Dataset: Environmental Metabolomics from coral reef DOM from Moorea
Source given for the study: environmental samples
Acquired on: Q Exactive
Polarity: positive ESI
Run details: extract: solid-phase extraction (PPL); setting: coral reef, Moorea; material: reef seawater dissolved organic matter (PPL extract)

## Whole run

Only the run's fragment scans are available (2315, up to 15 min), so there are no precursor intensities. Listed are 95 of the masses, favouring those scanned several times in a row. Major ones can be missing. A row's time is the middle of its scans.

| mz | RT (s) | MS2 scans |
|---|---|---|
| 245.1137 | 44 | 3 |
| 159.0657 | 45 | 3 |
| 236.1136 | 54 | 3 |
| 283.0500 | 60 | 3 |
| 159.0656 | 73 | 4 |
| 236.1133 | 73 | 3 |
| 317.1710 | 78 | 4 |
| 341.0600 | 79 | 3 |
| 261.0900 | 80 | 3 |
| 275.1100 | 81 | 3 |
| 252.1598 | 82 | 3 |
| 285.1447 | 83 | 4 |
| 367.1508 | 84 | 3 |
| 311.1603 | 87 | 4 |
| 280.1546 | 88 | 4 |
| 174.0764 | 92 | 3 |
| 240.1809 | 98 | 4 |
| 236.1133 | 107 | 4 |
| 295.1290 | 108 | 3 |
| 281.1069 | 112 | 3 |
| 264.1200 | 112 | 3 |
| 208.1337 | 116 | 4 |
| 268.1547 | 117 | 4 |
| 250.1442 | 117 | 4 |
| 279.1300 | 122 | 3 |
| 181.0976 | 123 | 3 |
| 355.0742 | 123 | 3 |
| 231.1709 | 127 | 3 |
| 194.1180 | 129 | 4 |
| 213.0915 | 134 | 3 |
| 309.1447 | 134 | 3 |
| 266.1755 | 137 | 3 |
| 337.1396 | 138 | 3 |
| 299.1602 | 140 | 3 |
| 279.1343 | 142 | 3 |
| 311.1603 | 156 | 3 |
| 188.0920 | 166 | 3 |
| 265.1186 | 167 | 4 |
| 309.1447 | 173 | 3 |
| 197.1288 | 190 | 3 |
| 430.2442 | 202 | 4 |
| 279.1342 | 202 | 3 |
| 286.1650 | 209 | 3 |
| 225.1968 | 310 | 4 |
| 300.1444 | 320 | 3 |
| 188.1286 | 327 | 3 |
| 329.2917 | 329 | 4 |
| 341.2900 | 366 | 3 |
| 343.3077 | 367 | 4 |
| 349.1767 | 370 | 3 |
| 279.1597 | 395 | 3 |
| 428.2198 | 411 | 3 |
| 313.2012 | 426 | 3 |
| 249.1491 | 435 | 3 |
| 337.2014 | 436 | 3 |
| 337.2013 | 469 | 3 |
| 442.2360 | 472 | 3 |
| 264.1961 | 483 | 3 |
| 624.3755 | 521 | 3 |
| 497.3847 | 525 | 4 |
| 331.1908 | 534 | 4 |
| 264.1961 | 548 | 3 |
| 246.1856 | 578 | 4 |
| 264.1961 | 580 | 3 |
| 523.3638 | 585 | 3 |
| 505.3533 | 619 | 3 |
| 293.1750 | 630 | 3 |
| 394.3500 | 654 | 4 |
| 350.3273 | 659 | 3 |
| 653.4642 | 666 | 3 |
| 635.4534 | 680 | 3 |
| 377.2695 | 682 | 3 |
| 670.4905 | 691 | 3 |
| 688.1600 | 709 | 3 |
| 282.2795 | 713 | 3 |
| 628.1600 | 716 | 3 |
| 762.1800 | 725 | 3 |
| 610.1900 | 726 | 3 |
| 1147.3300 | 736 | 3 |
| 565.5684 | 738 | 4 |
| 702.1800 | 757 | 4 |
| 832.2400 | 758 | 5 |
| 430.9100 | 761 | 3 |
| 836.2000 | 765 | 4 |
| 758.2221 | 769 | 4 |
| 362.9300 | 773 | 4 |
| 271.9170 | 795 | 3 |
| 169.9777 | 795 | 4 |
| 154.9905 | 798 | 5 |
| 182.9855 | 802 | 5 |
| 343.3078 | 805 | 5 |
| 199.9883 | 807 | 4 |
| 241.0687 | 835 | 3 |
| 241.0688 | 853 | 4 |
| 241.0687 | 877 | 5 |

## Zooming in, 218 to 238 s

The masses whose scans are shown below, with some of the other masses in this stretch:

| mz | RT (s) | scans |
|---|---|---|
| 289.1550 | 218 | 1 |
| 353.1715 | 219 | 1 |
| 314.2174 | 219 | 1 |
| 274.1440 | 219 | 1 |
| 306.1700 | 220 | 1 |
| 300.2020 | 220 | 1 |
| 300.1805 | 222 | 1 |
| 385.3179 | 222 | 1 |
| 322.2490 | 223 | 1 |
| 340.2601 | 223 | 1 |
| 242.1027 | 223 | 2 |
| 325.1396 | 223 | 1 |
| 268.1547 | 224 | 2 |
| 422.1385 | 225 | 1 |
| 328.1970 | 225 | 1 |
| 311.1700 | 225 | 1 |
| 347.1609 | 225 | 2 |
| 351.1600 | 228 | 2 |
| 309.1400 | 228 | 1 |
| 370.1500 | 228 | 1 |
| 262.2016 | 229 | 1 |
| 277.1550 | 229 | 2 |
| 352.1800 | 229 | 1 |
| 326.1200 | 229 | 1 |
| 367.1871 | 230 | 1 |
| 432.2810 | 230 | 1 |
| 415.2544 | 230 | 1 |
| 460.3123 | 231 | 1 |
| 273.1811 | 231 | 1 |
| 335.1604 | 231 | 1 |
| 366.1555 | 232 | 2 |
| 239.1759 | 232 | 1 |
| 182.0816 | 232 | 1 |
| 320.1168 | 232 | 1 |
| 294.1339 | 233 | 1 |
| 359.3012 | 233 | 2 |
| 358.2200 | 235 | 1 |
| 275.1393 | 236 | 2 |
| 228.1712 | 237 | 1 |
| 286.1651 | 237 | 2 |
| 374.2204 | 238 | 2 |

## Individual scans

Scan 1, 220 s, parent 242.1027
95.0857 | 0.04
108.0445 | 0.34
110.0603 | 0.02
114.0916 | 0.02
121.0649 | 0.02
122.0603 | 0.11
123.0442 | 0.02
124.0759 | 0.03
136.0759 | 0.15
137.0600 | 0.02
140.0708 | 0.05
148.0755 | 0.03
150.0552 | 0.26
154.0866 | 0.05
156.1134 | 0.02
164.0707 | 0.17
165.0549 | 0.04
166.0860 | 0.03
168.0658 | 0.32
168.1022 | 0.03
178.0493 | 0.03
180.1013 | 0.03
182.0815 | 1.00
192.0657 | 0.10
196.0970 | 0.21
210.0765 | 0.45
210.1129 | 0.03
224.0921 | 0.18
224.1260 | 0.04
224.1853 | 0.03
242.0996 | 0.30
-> Ion C11H16NO5+, likely [M+H]+ of C11H15NO5; structure open. Confidence 0.90.
Peaks:
224.0921 = C11H14NO4+ loss of H2O
210.0765 = C10H12NO4+ loss of CH4O
196.0970 = C10H14NO3+ loss of CH2O2
192.0657 = C10H10NO3+
182.0815 = C9H12NO3+ loss of C2H4O2
168.0658 = C8H10NO3+ loss of C3H6O2
164.0707 = C9H10NO2+ loss of C2H6O3
154.0866 = C8H12NO2+ loss of C3H4O3
150.0552 = C8H8NO2+ loss of C3H8O3
140.0708 = C7H10NO2+
136.0759 = C8H10NO+
122.0603 = C7H8NO+
108.0445 = C6H6NO+

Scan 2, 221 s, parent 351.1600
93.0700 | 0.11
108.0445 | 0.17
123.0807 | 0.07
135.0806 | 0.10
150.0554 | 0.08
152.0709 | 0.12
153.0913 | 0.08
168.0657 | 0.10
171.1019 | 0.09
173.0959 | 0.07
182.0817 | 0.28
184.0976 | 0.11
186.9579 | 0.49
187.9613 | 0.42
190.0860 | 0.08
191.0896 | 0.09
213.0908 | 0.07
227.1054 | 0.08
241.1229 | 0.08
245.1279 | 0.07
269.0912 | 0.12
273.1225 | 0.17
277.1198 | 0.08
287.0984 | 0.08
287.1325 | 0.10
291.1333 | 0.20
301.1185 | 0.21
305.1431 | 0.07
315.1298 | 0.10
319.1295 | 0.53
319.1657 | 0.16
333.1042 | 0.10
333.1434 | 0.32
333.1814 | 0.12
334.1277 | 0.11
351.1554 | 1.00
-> Low-mass fragments fit 171.1019 C9H15O3+, 153.0913 C9H13O2+, 152.0709 C8H10NO2+, 135.0806 C9H11O+, 123.0807 C8H11O+, 108.0445 C6H6NO+, 93.0700 C7H9+.

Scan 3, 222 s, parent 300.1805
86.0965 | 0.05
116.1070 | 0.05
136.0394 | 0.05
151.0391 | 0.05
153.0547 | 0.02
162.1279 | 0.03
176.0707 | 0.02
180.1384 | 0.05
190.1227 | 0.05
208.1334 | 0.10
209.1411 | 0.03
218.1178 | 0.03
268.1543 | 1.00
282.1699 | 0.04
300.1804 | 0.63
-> Ion formula C15H26NO5+; adduct and structure open. Confidence 1.00.
Peaks:
300.1804 = C15H26NO5+ precursor
268.1543 = C14H22NO4+ loss of CH4O
208.1334 = C12H18NO2+ loss of C3H8O3
190.1227 = C12H16NO+
180.1384 = C11H18NO+
151.0391 = C8H7O3+
136.0394 = C7H6NO2+
116.1070 = C6H14NO+
86.0965 = C5H12N+

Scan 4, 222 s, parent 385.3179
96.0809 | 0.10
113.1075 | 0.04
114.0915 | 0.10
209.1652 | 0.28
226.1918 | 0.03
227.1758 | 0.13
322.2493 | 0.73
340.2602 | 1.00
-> Mass differences fit C2H7N to 340.2602. Ranked ion formulas (unconfirmed): C20H41N4O3+ 0.82. If right, neutral C20H40N4O3, [M+H]+. If C20H41N4O3+: fragment formulas: 340.2602 C18H34N3O3+, 322.2493 C18H32N3O2+, 227.1758 C12H23N2O2+, 209.1652 C12H21N2O+, 114.0915 C6H12NO+, 113.1075 C6H13N2+, 96.0809 C6H10N+.

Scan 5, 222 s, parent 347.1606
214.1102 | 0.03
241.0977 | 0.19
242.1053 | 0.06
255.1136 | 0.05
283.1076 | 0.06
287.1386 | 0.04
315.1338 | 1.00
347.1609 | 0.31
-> [M+H]+ of C18H22N2O5; a weak lead is COc1cc(-c2nc3c(n2O)C(=O)CC(C)(C)C3)cc(OC)c1OC or something close to it. Confidence 0.52.
Peaks:
347.1609 = C18H23N2O5+ precursor
315.1338 = C17H19N2O4+ loss of CH4O
287.1386 = C16H19N2O3+ loss of C2H4O2
283.1076 = C16H15N2O3+
255.1136 = C15H15N2O2+ loss of C3H8O3
241.0977 = C14H13N2O2+

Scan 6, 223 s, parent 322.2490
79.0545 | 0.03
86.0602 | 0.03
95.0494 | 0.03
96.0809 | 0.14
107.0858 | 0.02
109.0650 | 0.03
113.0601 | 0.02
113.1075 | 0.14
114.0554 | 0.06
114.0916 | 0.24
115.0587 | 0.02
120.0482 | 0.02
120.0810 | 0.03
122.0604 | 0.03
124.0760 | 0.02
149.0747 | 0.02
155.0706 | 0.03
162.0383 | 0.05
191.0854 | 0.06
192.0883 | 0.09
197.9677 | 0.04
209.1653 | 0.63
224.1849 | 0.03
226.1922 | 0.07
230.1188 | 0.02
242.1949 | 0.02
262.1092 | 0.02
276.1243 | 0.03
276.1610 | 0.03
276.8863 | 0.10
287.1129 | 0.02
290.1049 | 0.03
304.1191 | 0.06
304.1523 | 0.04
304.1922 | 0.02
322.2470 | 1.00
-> Low-mass fragments fit 114.0916 C6H12NO+, 114.0554 C5H8NO2+, 113.1075 C6H13N2+, 109.0650 C7H9O+, 96.0809 C6H10N+. Ranked ion formulas (unconfirmed): C18H32N3O2+ 0.11.

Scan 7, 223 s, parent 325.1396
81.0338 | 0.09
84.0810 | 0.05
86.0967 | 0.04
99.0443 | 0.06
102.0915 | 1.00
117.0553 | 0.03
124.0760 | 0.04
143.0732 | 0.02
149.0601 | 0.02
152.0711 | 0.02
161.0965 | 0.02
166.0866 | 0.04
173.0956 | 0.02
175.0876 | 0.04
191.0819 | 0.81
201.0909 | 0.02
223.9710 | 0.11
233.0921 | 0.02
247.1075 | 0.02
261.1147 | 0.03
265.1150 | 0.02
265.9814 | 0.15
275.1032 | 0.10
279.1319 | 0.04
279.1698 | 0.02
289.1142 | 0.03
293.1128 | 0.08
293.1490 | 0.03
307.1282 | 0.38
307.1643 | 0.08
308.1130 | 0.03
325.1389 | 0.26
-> Best ion formula, uncertain: C15H21N2O6+. Confidence 0.58.
Peaks:
325.1389 = C15H21N2O6+ precursor
293.1128 = C14H17N2O5+ loss of CH4O
275.1032 = C14H15N2O4+
191.0819 = C10H11N2O2+
175.0876 = C10H11N2O+
102.0915 = C5H12NO+
99.0443 = C5H7O2+
86.0967 = C5H12N+
84.0810 = C5H10N+
81.0338 = C5H5O+
Candidates for C15H20N2O6 [M+H]+, with the chance of each:
Quinoxalinedione + 2Methyl +, Cc1cc2[nH]c(=O)c(=O)n(CC(O)C(O)C(O)CO)c2cc1C: 13%
other: 87%

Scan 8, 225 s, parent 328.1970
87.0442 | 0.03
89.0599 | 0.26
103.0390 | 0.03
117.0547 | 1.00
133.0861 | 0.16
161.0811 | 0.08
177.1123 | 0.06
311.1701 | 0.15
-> Likely COC(=O)COCCOCCOCCOCCOCCO (C13H26O8, [M+NH4]+). Confidence 0.73.
Peaks:
311.1701 = C13H27O8+ loss of NH3
177.1123 = C8H17O4+ (piece *CCOCCOCCOCCO)
161.0811 = C7H13O4+
133.0861 = C6H13O3+ (piece *CCOCCOCCO)
117.0547 = C5H9O3+
89.0599 = C4H9O2+ (piece *CCOCCO)
Candidates for C13H26O8 [M+NH4]+, with the chance of each:
COC(=O)COCCOCCOCCOCCOCCO: 73%
other: 27%

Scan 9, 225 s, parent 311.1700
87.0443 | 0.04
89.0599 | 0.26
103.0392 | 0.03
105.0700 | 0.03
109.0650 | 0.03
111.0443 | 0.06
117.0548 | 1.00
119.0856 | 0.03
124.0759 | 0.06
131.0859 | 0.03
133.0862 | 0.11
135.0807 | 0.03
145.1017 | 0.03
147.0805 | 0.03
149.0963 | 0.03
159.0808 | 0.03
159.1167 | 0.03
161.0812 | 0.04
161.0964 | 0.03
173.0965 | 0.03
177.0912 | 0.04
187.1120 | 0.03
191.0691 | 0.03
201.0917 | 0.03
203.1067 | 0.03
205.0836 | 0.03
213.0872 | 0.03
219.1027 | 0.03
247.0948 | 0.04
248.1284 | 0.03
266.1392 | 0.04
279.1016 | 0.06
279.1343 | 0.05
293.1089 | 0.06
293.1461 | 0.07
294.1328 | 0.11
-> Appears at about the same time as scan 8, and the two masses fit one molecule, C13H26O8, as [M+NH4]+ there and [M+H]+ here. [M+H]+ of C13H26O8; a weak lead is COC(=O)COCCOCCOCCOCCOCCO or something close to it. Confidence 0.51.
Peaks:
177.0912 = C11H13O2+
133.0862 = C6H13O3+
117.0548 = C5H9O3+
111.0443 = C6H7O2+
89.0599 = C4H9O2+
87.0443 = C4H7O2+
Candidates for C13H26O8 [M+H]+, with the chance of each:
COC(=O)COCCOCCOCCOCCOCCO: 21%
other: 79%

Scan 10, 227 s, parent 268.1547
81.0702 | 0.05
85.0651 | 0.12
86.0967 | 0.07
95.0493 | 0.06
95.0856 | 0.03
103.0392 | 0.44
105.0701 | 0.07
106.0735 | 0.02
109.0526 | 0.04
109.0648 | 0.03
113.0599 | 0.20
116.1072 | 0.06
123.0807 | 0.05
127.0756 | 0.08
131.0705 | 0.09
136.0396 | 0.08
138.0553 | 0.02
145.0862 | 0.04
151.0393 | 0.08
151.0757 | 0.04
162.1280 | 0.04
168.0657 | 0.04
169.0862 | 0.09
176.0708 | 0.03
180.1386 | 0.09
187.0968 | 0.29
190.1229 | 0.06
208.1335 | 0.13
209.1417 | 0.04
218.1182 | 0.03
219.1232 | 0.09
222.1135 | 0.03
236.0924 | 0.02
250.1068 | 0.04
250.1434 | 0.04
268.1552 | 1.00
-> Best ion formula, uncertain: C14H22NO4+. Confidence 0.72.
Peaks:
268.1552 = C14H22NO4+ precursor
250.1434 = C14H20NO3+ loss of H2O
222.1135 = C12H16NO3+ loss of C2H6O
218.1182 = C13H16NO2+
208.1335 = C12H18NO2+ loss of C2H4O2
190.1229 = C12H16NO+ loss of C2H6O3
187.0968 = C9H15O4+ loss of C5H7N
180.1386 = C11H18NO+ loss of C3H4O3
169.0862 = C9H13O3+ loss of C5H9NO
168.0657 = C8H10NO3+
162.1280 = C11H16N+
151.0757 = C9H11O2+
151.0393 = C8H7O3+
145.0862 = C7H13O3+
138.0553 = C7H8NO2+
136.0396 = C7H6NO2+
131.0705 = C6H11O3+
127.0756 = C7H11O2+
123.0807 = C8H11O+
116.1072 = C6H14NO+
113.0599 = C6H9O2+
109.0648 = C7H9O+
105.0701 = C8H9+
103.0392 = C4H7O3+
95.0856 = C7H11+
95.0493 = C6H7O+
86.0967 = C5H12N+
85.0651 = C5H9O+
81.0702 = C6H9+

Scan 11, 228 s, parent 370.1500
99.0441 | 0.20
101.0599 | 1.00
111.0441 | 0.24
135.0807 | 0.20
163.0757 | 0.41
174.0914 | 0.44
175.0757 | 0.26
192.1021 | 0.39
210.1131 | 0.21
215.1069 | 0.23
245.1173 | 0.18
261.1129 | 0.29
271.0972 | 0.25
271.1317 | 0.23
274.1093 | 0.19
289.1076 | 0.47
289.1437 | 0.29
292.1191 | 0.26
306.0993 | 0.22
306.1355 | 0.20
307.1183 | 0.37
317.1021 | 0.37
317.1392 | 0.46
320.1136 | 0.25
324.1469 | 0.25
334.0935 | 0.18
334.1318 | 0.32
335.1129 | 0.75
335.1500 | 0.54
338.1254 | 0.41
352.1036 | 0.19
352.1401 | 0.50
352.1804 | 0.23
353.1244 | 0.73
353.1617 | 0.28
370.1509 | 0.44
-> Ion formula C17H24NO8+; adduct and structure open. Confidence 1.00.
Peaks:
370.1509 = C17H24NO8+ precursor
353.1244 = C17H21O8+ loss of NH3
352.1401 = C17H22NO7+ loss of H2O
335.1129 = C17H19O7+ loss of H2O + NH3
320.1136 = C16H18NO6+
317.1021 = C17H17O6+ loss of 2 H2O + NH3
307.1183 = C16H19O6+ loss of CH5NO2
292.1191 = C15H18NO5+ loss of C2H6O3
289.1076 = C16H17O5+
271.0972 = C16H15O4+
261.1129 = C15H17O4+
245.1173 = C15H17O3+
215.1069 = C14H15O2+
210.1131 = C11H16NO3+
192.1021 = C11H14NO2+
175.0757 = C11H11O2+
174.0914 = C11H12NO+
163.0757 = C10H11O2+
135.0807 = C9H11O+
111.0441 = C6H7O2+
101.0599 = C5H9O2+
99.0441 = C5H7O2+

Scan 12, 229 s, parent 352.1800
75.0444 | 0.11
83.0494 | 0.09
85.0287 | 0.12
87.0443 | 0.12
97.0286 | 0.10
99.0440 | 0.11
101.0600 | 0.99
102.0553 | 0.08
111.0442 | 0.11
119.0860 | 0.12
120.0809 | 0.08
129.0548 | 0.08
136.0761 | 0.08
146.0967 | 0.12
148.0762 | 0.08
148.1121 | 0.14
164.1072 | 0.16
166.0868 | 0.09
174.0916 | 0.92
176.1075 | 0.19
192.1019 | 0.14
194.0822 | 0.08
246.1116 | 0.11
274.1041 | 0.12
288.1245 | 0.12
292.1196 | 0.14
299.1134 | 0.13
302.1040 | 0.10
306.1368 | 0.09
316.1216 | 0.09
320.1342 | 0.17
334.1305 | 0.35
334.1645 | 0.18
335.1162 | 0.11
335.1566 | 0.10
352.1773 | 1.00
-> Low-mass fragments fit 166.0868 C9H12NO2+, 164.1072 C10H14NO+, 148.1121 C10H14N+, 146.0967 C10H12N+, 136.0761 C8H10NO+, 129.0548 C6H9O3+, 120.0809 C8H10N+, 119.0860 C9H11+, 111.0442 C6H7O2+, 102.0553 C4H8NO2+, 101.0600 C5H9O2+, 99.0440 C5H7O2+, 97.0286 C5H5O2+, 87.0443 C4H7O2+, 85.0287 C4H5O2+, 83.0494 C5H7O+, 75.0444 C3H7O2+.

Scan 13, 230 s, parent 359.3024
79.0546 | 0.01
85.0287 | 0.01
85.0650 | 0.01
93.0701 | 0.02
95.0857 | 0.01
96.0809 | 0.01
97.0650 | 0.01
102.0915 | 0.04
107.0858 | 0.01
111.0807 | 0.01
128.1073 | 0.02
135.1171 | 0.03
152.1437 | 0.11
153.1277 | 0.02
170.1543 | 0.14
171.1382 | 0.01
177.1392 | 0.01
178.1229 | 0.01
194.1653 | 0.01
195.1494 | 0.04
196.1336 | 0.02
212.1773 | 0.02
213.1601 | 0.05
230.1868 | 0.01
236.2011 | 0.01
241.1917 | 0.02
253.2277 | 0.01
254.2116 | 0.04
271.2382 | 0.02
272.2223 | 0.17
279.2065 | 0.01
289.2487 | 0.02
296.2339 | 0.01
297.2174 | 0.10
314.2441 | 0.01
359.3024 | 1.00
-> Low-mass fragments fit 170.1543 C10H20NO+, 153.1277 C10H17O+, 152.1437 C10H18N+, 135.1171 C10H15+, 128.1073 C7H14NO+, 111.0807 C7H11O+, 107.0858 C8H11+, 102.0915 C5H12NO+, 96.0809 C6H10N+, 93.0701 C7H9+, 85.0650 C5H9O+, 79.0546 C6H7+. Ranked ion formulas (unconfirmed): C18H39N4O3+ 0.37.

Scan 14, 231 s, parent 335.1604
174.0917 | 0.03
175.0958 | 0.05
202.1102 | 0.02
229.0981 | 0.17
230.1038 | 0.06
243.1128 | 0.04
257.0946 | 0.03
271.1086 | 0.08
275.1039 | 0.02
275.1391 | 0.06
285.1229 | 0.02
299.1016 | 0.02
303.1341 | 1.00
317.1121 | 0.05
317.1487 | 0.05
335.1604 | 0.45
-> Ion formula C17H23N2O5+; adduct and structure open. Confidence 0.90.
Peaks:
335.1604 = C17H23N2O5+ precursor
303.1341 = C16H19N2O4+ loss of CH4O
275.1391 = C15H19N2O3+ loss of C2H4O2
271.1086 = C15H15N2O3+
229.0981 = C13H13N2O2+

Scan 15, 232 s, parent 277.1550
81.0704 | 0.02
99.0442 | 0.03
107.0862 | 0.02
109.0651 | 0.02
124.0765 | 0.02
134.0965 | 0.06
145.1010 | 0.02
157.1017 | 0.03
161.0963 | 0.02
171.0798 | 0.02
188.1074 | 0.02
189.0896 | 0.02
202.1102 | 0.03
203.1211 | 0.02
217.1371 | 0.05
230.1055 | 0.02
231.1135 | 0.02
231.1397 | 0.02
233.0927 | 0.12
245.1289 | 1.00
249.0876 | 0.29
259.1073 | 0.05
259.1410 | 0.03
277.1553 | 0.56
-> Best ion formula, uncertain: C15H21N2O3+. Confidence 0.56.
Peaks:
277.1553 = C15H21N2O3+ precursor
245.1289 = C14H17N2O2+ loss of CH4O
233.0927 = C12H13N2O3+ loss of C3H8
134.0965 = C9H12N+

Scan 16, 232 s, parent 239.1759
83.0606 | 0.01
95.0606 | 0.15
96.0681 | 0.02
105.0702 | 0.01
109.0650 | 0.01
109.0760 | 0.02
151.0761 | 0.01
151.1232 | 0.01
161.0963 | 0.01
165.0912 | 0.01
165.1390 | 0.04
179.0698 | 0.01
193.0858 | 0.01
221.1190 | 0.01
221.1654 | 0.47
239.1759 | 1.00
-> Ion C13H23N2O2+, likely [M+H]+ of C13H22N2O2; structure open. Confidence 0.97.
Peaks:
239.1759 = C13H23N2O2+ precursor
221.1654 = C13H21N2O+ loss of H2O
165.1390 = C10H17N2+ loss of C3H6O2
95.0606 = C5H7N2+

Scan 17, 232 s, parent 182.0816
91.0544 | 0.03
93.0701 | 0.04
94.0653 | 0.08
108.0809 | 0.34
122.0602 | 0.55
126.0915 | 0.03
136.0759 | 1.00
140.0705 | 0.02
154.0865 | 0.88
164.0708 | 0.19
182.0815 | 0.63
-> Ion formula C9H12NO3+; adduct and structure open. Confidence 0.99.
Peaks:
182.0815 = C9H12NO3+ precursor
164.0708 = C9H10NO2+ loss of H2O
154.0865 = C8H12NO2+ loss of CO
136.0759 = C8H10NO+ loss of CH2O2
122.0602 = C7H8NO+ loss of C2H4O2
108.0809 = C7H10N+ loss of C2H2O3
94.0653 = C6H8N+ loss of C3H4O3

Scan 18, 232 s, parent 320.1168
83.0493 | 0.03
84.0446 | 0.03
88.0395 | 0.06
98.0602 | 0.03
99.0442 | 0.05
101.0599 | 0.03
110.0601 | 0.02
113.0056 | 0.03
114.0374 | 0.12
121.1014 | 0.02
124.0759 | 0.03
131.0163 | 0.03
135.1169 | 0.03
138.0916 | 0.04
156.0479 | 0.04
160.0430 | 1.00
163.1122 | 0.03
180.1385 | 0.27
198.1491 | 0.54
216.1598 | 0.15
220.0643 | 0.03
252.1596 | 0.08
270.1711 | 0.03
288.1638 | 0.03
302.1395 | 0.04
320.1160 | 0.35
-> Best ion formula, uncertain: C13H22NO6S+. Confidence 0.54.
Peaks:
320.1160 = C13H22NO6S+ precursor
216.1598 = C11H22NO3+
198.1491 = C11H20NO2+
180.1385 = C11H18NO+
160.0430 = C6H10NO2S+
138.0916 = C8H12NO+
114.0374 = C5H8NS+
99.0442 = C5H7O2+
88.0395 = C3H6NO2+

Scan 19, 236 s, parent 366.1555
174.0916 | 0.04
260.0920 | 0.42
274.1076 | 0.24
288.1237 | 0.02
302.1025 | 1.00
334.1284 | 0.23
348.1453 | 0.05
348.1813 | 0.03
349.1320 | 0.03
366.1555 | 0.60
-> Ion C18H24NO7+, likely [M+H]+ of C18H23NO7; structure open. Confidence 0.85.
Peaks:
366.1555 = C18H24NO7+ precursor
348.1453 = C18H22NO6+ loss of H2O
334.1284 = C17H20NO6+ loss of CH4O
302.1025 = C16H16NO5+
274.1076 = C15H16NO4+ loss of C3H8O3
260.0920 = C14H14NO4+

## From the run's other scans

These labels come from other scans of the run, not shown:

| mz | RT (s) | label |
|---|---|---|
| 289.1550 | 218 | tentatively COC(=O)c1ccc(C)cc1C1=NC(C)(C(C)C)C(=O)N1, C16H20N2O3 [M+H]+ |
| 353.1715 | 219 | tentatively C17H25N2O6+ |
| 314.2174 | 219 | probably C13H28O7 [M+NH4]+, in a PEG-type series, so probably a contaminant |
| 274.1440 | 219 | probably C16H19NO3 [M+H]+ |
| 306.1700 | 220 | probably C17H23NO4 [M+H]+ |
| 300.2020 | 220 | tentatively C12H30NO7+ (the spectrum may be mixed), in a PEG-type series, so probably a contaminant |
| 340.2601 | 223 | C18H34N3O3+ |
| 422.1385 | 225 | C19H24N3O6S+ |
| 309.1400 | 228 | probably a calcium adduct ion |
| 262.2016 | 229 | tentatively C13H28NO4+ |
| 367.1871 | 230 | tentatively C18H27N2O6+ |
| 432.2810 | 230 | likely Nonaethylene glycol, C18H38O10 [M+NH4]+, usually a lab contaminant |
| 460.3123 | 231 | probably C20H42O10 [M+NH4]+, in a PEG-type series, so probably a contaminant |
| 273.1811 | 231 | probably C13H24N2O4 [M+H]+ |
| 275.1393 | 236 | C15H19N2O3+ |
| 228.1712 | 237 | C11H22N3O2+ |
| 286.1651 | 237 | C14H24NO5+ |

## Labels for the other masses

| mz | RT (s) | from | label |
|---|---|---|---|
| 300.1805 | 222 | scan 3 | C15H26NO5+ |
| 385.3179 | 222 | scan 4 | unknown |
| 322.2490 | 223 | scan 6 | unknown |
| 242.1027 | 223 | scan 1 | probably C11H15NO5 [M+H]+ |
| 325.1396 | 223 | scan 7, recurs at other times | tentatively C15H21N2O6+ (perhaps background, or a peak's tail) |
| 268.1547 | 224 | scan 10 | tentatively C14H22NO4+ |
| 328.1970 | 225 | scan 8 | likely COC(=O)COCCOCCOCCOCCOCCO, C13H26O8 [M+NH4]+, usually a lab contaminant |
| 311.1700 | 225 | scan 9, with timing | probably [M+H]+ of the molecule that gives 328.1970 (likely COC(=O)COCCOCCOCCOCCOCCO), usually a lab contaminant |
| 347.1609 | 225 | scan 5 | tentatively COc1cc(-c2nc3c(n2O)C(=O)CC(C)(C)C3)cc(OC)c1OC or an isomer, C18H22N2O5 [M+H]+ |
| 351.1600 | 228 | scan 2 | unknown |
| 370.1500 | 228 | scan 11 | C17H24NO8+ |
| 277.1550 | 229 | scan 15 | tentatively C15H21N2O3+ |
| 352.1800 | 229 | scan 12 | unknown |
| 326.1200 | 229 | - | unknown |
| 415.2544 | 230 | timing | probably [M+H]+ of the molecule that gives 432.2810 (likely Nonaethylene glycol), usually a lab contaminant |
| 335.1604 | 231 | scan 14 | C17H23N2O5+ |
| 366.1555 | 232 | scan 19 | probably C18H23NO7 [M+H]+ |
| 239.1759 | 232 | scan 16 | probably C13H22N2O2 [M+H]+ |
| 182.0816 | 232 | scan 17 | C9H12NO3+ |
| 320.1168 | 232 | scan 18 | tentatively C13H22NO6S+ |
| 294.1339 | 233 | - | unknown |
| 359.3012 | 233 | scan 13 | unknown |
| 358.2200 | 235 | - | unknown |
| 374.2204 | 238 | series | likely a PEG-type polymer or detergent, one of a series 44.026 Da apart in neutral mass |

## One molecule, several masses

- At 225 s, 2 masses probably come from one molecule, likely COC(=O)COCCOCCOCCOCCOCCO (C13H26O8), usually a lab contaminant: 328.1970 [M+NH4]+ and 311.1700 [M+H]+.
- At 230 s, 2 masses probably come from one molecule, likely Nonaethylene glycol (C18H38O10), usually a lab contaminant: 432.2810 [M+NH4]+ and 415.2544 [M+H]+.